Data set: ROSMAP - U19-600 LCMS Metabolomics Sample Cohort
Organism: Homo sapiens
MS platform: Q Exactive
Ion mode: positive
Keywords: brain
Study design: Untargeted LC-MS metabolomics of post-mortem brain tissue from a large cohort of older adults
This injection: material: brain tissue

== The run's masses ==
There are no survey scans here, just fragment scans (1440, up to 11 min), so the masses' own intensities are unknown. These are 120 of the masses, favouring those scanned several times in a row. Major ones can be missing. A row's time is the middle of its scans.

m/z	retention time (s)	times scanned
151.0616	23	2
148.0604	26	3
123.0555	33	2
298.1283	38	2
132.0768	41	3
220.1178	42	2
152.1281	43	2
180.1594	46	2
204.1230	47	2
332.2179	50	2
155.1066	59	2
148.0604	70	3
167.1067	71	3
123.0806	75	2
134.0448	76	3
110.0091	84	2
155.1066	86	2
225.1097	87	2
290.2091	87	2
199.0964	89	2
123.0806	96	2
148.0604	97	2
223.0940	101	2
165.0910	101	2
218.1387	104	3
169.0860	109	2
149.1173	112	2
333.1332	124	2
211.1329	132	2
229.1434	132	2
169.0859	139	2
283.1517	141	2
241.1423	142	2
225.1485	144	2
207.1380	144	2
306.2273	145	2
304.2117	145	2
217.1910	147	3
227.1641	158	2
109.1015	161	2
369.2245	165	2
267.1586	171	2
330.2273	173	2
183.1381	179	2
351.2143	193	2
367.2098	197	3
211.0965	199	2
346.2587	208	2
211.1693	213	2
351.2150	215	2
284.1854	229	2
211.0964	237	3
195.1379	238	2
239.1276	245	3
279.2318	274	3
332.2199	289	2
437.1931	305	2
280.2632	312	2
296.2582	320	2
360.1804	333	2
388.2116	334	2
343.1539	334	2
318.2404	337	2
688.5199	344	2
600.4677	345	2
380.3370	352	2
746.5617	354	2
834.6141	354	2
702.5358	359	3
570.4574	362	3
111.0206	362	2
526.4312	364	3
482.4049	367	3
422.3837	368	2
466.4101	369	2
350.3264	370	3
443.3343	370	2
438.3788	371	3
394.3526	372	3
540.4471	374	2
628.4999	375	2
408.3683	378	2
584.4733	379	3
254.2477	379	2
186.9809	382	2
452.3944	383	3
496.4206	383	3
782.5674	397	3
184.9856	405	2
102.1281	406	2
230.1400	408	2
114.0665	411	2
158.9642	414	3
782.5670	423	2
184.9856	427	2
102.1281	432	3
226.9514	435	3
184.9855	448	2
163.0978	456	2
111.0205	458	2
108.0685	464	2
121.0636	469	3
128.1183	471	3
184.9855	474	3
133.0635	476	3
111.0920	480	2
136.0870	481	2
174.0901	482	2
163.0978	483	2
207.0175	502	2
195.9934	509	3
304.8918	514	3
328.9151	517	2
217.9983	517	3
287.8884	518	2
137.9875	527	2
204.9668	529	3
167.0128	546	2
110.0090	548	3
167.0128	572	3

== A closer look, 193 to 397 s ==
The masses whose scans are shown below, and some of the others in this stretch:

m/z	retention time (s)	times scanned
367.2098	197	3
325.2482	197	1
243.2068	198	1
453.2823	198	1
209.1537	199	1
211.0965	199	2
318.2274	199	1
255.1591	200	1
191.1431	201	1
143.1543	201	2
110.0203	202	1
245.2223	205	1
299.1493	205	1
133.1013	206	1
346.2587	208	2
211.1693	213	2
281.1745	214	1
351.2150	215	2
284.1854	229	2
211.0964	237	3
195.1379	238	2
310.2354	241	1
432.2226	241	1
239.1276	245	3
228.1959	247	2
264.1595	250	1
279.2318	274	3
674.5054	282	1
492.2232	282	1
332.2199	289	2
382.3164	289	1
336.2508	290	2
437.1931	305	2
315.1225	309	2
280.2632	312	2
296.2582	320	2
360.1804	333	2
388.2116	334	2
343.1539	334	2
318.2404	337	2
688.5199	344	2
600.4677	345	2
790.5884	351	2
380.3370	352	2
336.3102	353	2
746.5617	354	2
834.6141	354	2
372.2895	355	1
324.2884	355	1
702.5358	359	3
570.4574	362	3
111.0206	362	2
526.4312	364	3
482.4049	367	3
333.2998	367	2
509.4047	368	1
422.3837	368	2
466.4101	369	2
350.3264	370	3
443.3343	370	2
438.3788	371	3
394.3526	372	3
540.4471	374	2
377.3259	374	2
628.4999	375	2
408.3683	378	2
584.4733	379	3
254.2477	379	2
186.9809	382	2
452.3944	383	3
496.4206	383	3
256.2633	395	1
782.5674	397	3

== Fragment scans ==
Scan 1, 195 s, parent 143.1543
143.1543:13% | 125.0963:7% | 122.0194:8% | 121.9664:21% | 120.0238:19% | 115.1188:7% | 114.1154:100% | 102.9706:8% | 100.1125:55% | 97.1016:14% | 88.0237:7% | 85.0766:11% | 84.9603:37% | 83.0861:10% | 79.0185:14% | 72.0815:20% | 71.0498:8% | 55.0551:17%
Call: Assigned ions: 100.1125 C6H14N+, 97.1016 C7H13+, 85.0766 C4H9N2+, 83.0861 C6H11+, 72.0815 C4H10N+, 55.0551 C4H7+. C8H19N2+; most likely C8H18N2 as [M+H]+. No structure assigned.

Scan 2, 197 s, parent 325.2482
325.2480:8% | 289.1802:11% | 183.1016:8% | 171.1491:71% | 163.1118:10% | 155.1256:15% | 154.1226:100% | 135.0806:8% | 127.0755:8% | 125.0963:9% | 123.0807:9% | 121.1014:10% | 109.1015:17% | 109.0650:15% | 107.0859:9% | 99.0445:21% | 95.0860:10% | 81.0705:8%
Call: Fragment formulas: 171.1491 C9H19N2O+, 154.1226 C9H16NO+, 109.1015 C8H13+, 99.0445 C5H7O2+. C18H33N2O3+; most likely C18H32N2O3 as [M+H]+. No structure assigned.

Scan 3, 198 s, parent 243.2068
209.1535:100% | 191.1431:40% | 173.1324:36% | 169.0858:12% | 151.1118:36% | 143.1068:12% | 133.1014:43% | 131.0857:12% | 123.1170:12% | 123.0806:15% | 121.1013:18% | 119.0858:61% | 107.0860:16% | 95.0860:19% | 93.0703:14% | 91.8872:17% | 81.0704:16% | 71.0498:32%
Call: Tentative composition C13H27N2O2+. The call may need more than this one scan.

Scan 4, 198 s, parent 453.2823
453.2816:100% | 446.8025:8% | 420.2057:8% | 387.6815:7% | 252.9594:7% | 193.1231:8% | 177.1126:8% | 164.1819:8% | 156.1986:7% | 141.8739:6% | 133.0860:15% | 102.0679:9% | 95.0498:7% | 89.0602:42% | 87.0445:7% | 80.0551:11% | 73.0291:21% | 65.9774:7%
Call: By mass alone: 133.0860 C6H13O3+, 95.0498 C6H7O+, 89.0602 C4H9O2+, 87.0445 C4H7O2+.

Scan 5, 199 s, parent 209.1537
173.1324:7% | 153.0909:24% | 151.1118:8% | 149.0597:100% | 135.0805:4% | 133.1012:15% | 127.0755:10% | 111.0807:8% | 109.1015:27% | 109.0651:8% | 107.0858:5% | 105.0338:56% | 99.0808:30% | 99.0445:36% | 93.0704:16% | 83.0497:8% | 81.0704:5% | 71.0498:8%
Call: Losses from the precursor: C4H8 to 153.0909. Assigned ions: 105.0338 C7H5O+, 99.0445 C5H7O2+. C13H21O2+; most likely C13H20O2 as [M+H]+. No structure assigned.

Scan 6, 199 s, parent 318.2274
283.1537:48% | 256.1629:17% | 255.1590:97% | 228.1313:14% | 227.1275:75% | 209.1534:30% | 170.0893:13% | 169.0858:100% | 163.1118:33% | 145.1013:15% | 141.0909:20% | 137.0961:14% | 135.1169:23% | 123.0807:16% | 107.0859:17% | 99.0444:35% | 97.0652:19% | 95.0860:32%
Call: Fragment formulas: 255.1590 C14H23O4+, 169.0858 C9H13O3+. C16H32NO5+; most likely C16H28O5 as [M+NH4]+. No structure assigned.

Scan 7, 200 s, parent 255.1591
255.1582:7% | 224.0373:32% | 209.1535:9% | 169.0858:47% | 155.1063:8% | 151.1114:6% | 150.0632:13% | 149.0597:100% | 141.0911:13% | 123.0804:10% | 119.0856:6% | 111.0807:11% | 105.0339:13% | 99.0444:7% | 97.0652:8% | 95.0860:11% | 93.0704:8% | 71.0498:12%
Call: Assigned product ions: 169.0858 C9H13O3+, 141.0911 C8H13O2+, 105.0339 C7H5O+. C14H23O4+; most likely C14H22O4 as [M+H]+. No structure assigned. Much of the strong signal is not assigned to this ion.

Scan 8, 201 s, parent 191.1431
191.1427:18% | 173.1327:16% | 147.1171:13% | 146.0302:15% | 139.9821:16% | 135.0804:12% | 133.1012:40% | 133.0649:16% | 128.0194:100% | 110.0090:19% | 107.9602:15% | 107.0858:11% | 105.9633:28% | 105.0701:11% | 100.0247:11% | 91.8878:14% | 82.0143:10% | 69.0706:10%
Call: Losses from the precursor: H2O to 173.1327, C4H8 to 135.0804. Peaks explained: 173.1327 C13H17+, 147.1171 C11H15+, 133.1012 C10H13+, 133.0649 C9H9O+. Ion formula C13H19O+; adduct and structure open. Much of the strong signal is not assigned to this ion.

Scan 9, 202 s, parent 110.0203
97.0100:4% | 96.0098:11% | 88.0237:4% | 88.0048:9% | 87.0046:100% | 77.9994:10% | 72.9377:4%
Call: Reads as inorganic or metal-containing ion. This scan alone may not settle the call.

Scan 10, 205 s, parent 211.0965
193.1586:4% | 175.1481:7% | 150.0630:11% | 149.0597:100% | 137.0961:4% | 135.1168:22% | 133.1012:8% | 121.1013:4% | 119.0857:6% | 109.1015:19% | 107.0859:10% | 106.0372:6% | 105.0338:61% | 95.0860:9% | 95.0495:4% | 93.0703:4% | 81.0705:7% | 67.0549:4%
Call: Fragments: 149.0597 C9H9O2+, 109.1015 C8H13+, 107.0859 C8H11+, 105.0338 C7H5O+. [M+H]+ of C11H14O4; best candidate, uncertain: 2-(2-Hydroxyethoxy)ethyl benzoate, O=C(OCCOCCO)c1ccccc1.
Candidates for C11H14O4 [M+H]+, with the chance of each: 2-(2-Hydroxyethoxy)ethyl benzoate, O=C(OCCOCCO)c1ccccc1: 0.65; something else: 0.35

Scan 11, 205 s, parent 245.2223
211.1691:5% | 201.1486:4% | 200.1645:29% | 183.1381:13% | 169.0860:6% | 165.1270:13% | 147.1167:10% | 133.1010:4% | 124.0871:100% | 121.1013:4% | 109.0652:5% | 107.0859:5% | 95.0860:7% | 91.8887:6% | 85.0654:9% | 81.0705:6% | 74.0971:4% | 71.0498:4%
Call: Losses from the precursor: C2H7N to 200.1645. By mass alone: 85.0654 C5H9O+.

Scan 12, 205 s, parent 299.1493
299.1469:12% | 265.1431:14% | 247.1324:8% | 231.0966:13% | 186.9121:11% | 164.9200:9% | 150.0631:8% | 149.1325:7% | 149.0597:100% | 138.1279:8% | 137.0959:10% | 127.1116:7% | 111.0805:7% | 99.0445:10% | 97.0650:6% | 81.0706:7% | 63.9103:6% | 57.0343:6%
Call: Assigned ions: 149.0597 C9H9O2+, 137.0959 C9H13O+, 99.0445 C5H7O2+. C15H23O6+; most likely C15H22O6 as [M+H]+. No structure assigned.
Candidates for C15H22O6 [M+H]+, with the chance of each: 2-[2-[2-(2-hydroxyethoxy)ethoxy]ethoxy]ethyl benzoate, O=C(OCCOCCOCCOCCO)c1ccccc1: 0.12; something else: 0.88

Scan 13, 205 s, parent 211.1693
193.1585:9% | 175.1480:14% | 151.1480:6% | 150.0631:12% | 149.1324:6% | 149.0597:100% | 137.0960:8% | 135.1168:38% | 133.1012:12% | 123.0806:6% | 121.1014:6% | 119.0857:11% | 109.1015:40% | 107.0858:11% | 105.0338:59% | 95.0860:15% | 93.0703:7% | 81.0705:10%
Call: Losses from the precursor: 2 H2O to 175.1480. Fragments: 175.1480 C13H19+, 135.1168 C10H15+, 109.1015 C8H13+, 95.0860 C7H11+. C13H23O2+; most likely C13H22O2 as [M+H]+. No structure assigned.

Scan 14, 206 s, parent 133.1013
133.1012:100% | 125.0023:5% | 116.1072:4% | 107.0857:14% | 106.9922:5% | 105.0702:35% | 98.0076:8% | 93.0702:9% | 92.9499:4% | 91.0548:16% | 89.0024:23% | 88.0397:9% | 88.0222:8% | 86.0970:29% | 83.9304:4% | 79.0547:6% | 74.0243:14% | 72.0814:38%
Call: Losses from the precursor: C2H4 to 105.0702, C3H6 to 91.0548. By mass alone: 107.0857 C8H11+, 105.0702 C8H9+, 93.0702 C7H9+, 91.0548 C7H7+, 79.0547 C6H7+.

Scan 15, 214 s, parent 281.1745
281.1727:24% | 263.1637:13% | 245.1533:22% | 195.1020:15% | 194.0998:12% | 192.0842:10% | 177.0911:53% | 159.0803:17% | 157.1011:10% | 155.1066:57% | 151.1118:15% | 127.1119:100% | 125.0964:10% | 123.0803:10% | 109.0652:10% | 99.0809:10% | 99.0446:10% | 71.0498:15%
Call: Peaks explained: 155.1066 C9H15O2+, 127.1119 C8H15O+. Ion formula C16H25O4+; adduct and structure open.

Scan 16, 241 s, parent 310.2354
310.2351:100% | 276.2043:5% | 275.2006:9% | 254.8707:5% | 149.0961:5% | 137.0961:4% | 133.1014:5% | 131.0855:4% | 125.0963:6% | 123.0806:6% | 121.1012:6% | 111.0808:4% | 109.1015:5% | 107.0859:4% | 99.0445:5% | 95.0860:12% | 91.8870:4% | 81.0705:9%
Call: Ion formula C16H33NNaO3+; adduct and structure open. Another ion of the same compound would help confirm this.

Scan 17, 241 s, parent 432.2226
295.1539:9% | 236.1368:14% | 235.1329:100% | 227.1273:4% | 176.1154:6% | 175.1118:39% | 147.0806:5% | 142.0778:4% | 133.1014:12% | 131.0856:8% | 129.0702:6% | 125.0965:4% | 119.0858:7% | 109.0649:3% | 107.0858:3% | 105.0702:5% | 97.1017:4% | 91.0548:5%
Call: Assigned product ions: 235.1329 C14H19O3+, 175.1118 C12H15O+, 133.1014 C10H13+. C20H34NO9+; most likely C20H30O9 as [M+NH4]+. No structure assigned. Class: Carboxylic acids and derivatives.

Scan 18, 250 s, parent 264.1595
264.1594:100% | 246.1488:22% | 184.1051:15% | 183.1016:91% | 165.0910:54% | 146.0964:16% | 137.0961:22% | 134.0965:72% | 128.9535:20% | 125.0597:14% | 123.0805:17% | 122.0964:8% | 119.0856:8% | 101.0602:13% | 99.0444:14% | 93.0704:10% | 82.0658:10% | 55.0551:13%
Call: Ion formula C15H22NO3+; adduct and structure open.

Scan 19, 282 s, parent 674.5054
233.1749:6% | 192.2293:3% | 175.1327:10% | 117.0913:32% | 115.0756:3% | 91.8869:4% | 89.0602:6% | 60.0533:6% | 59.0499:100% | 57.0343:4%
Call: Assigned product ions: 175.1327 C9H19O3+, 117.0913 C6H13O2+, 59.0499 C3H7O+. PPG (11), CC(O)COC(C)COC(C)COC(C)COC(C)COC(C)COC(C)COC(C)COC(C)COC(C)COC(C)CO; C33H68O12, [M+NH4]+. No standard was run.
Candidates for C33H68O12 [M+NH4]+, with the chance of each: PPG (11), CC(O)COC(C)COC(C)COC(C)COC(C)COC(C)COC(C)COC(C)COC(C)COC(C)COC(C)CO: 0.93; something else: 0.07

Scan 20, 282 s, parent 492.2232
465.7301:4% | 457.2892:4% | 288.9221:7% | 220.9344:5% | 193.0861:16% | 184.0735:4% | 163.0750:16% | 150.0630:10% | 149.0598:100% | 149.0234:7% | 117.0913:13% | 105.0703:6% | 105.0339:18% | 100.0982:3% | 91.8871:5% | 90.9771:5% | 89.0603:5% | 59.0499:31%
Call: Assigned ions: 149.0598 C9H9O2+, 59.0499 C3H7O+. C25H34NO9+; most likely C25H30O9 as [M+NH4]+. No structure assigned.

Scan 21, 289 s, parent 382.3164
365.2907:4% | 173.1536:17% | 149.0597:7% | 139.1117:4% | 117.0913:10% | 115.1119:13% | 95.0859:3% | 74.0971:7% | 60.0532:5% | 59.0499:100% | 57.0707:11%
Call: C19H44NO6+; most likely C19H40O6 as [M+NH4]+. No structure assigned.
Candidates for C19H40O6 [M+NH4]+, with the chance of each: 5,8,11,14-tetramethyl-4,7,10,13,16-pentaoxaicosan-2-ol, CCCCOCC(C)OCC(C)OCC(C)OCC(C)OCC(C)O: 0.21; CCCCOC(C)COC(C)COC(C)COC(C)COC(C)CO: 0.10; CC(C)COC(C)COC(C)COC(C)COC(C)COC(C)CO: 0.06; something else: 0.63

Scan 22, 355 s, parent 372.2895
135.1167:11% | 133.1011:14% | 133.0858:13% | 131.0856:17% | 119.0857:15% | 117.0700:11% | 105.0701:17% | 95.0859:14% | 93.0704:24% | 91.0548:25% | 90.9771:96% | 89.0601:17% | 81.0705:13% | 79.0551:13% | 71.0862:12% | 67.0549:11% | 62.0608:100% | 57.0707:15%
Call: Fragments: 91.0548 C7H7+, 62.0608 C2H8NO+. [M+H]+ of NAE 22:6, C24H37NO2 (rule-based lipid annotation).

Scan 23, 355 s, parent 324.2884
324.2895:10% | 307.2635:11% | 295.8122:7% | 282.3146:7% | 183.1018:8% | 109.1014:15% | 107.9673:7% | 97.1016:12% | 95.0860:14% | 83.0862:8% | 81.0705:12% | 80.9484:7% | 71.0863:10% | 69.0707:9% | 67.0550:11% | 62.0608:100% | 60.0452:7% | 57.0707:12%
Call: Fragments: 109.1014 C8H13+, 97.1016 C7H13+, 95.0860 C7H11+, 62.0608 C2H8NO+. NAE 18:2, C20H37NO2, [M+H]+; N-acylethanolamine by its class-specific fragments.

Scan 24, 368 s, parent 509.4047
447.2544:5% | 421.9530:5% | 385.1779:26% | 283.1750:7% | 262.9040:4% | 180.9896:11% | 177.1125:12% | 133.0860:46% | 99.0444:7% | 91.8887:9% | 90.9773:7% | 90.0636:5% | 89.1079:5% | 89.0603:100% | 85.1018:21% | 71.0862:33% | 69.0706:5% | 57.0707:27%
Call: Assigned ions: 283.1750 C12H27O7+, 99.0444 C5H7O2+, 85.1018 C6H13+, 71.0862 C5H11+, 69.0706 C5H9+, 57.0707 C4H9+. C27H57O8+; most likely C27H56O8 as [M+H]+. No structure assigned.
Candidates for C27H56O8 [M+H]+, with the chance of each: CCCCCCCCCCCCCOCCOCCOCCOCCOCCOCCOCCO: 0.28; CCCCCCCCCCCCOCC(C)OCCOCCOCCOCCOCCOCCO: 0.16; something else: 0.56

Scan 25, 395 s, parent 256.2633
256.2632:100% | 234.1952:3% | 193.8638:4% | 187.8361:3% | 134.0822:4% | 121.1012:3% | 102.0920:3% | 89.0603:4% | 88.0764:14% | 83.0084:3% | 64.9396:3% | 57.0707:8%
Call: Assigned product ions: 121.1012 C9H13+, 102.0920 C5H12NO+, 88.0764 C4H10NO+, 57.0707 C4H9+. C16H34NO+; most likely C16H33NO as [M+H]+. No structure assigned.
Candidates for C16H33NO [M+H]+, with the chance of each: 4-Dodecylmorpholine, CCCCCCCCCCCCN1CCOCC1: 0.28; Palmitamide, CCCCCCCCCCCCCCCC(N)=O: 0.06; something else: 0.66

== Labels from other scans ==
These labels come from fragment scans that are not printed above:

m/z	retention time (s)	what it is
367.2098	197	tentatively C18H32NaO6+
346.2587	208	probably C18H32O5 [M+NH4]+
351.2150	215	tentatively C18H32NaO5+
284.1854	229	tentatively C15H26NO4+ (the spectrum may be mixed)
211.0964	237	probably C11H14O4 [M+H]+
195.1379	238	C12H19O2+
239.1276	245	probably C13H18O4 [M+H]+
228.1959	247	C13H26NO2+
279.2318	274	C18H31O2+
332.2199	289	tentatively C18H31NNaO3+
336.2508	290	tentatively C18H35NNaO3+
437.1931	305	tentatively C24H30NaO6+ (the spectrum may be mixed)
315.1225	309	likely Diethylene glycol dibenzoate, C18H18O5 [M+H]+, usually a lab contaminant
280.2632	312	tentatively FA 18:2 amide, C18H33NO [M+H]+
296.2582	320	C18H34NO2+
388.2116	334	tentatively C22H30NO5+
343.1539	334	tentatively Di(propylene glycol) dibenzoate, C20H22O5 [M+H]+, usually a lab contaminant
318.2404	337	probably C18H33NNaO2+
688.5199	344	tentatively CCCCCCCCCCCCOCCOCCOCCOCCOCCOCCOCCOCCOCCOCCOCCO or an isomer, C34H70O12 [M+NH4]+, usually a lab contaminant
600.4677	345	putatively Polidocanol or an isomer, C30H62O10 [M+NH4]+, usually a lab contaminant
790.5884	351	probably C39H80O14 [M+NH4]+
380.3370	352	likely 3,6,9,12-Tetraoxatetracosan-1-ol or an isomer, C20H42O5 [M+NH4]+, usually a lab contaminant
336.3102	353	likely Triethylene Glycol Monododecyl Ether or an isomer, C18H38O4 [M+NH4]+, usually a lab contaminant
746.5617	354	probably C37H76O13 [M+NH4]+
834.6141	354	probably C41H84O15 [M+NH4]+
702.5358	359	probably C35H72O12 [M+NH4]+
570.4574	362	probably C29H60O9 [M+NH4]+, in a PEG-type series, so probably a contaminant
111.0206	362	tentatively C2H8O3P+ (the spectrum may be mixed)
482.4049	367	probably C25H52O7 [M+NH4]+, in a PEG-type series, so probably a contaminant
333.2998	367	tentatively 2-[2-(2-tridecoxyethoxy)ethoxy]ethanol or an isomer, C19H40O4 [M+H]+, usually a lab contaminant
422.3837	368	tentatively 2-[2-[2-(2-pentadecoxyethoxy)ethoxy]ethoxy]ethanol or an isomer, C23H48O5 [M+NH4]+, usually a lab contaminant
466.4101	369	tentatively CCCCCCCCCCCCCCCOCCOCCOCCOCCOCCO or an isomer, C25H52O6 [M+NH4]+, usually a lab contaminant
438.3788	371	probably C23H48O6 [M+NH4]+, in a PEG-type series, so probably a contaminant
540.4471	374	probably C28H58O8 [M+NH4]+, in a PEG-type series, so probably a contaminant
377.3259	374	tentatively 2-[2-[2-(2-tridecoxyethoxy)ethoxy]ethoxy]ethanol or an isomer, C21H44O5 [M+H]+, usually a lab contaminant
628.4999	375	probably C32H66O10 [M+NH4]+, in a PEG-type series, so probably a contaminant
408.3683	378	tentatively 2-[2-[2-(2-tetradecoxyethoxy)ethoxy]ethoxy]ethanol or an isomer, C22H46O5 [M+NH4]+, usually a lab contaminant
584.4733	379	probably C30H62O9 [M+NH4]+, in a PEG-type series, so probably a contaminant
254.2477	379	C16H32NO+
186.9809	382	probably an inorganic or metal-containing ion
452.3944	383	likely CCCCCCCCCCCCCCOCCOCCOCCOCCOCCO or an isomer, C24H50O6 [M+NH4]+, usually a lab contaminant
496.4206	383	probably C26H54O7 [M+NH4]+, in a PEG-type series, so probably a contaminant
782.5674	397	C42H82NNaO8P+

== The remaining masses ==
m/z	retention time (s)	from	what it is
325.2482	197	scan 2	probably C18H32N2O3 [M+H]+
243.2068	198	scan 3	tentatively C13H27N2O2+
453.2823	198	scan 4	unknown
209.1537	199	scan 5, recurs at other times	probably C13H20O2 [M+H]+ (perhaps background, or a peak's tail)
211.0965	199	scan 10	tentatively 2-(2-Hydroxyethoxy)ethyl benzoate, C11H14O4 [M+H]+, usually a lab contaminant
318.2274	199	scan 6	probably C16H28O5 [M+NH4]+
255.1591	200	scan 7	probably C14H22O4 [M+H]+ (the spectrum may be mixed)
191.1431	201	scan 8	probably C13H19O+ (the spectrum may be mixed)
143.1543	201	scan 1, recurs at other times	probably C8H18N2 [M+H]+ (perhaps background, or a peak's tail)
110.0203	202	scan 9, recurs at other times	probably an inorganic or metal-containing ion (perhaps background, or a peak's tail)
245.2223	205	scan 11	unknown
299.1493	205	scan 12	probably C15H22O6 [M+H]+
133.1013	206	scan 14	unknown
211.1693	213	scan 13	probably C13H22O2 [M+H]+
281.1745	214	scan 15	C16H25O4+
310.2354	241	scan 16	probably C16H33NNaO3+
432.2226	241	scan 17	probably C20H30O9 [M+NH4]+
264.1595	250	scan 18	C15H22NO3+
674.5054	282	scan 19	PPG (11), C33H68O12 [M+NH4]+, usually a lab contaminant
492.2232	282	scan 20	probably C25H30O9 [M+NH4]+
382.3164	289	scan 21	probably C19H40O6 [M+NH4]+
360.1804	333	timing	probably [M+NH4]+ of the molecule that gives 343.1539 (tentatively Di(propylene glycol) dibenzoate), usually a lab contaminant
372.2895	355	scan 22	NAE 22:6, C24H37NO2 [M+H]+
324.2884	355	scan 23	NAE 18:2, C20H37NO2 [M+H]+
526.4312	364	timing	probably [M+NH4]+ of the molecule that gives 509.4047 (C27H56O8), in a PEG-type series, so probably a contaminant
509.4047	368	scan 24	probably C27H56O8 [M+H]+, in a PEG-type series, so probably a contaminant
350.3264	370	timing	probably [M+NH4]+ of the molecule that gives 333.2998 (tentatively 2-[2-(2-tridecoxyethoxy)ethoxy]ethanol or an isomer), usually a lab contaminant
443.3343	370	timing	probably [M+Na]+ of the molecule that gives 438.3788 (C23H48O6), in a PEG-type series, so probably a contaminant
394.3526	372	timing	probably [M+NH4]+ of the molecule that gives 377.3259 (C21H44O5), usually a lab contaminant
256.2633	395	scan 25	probably C16H33NO [M+H]+

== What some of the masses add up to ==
- At 334 s, 2 masses probably come from one molecule, tentatively Di(propylene glycol) dibenzoate (C20H22O5), usually a lab contaminant: 343.1539 [M+H]+ and 360.1804 [M+NH4]+.
- At 367 s, 2 masses probably come from one molecule, tentatively 2-[2-(2-tridecoxyethoxy)ethoxy]ethanol or an isomer (C19H40O4), usually a lab contaminant: 333.2998 [M+H]+ and 350.3264 [M+NH4]+.
- At 368 s, 2 masses probably come from one molecule, C27H56O8, in a PEG-type series, so probably a contaminant: 509.4047 [M+H]+ and 526.4312 [M+NH4]+.
- At 371 s, 2 masses probably come from one molecule, C23H48O6, in a PEG-type series, so probably a contaminant: 438.3788 [M+NH4]+ and 443.3343 [M+Na]+.
- At 374 s, 2 masses probably come from one molecule, tentatively 2-[2-[2-(2-tridecoxyethoxy)ethoxy]ethoxy]ethanol or an isomer (C21H44O5), usually a lab contaminant: 377.3259 [M+H]+ and 394.3526 [M+NH4]+.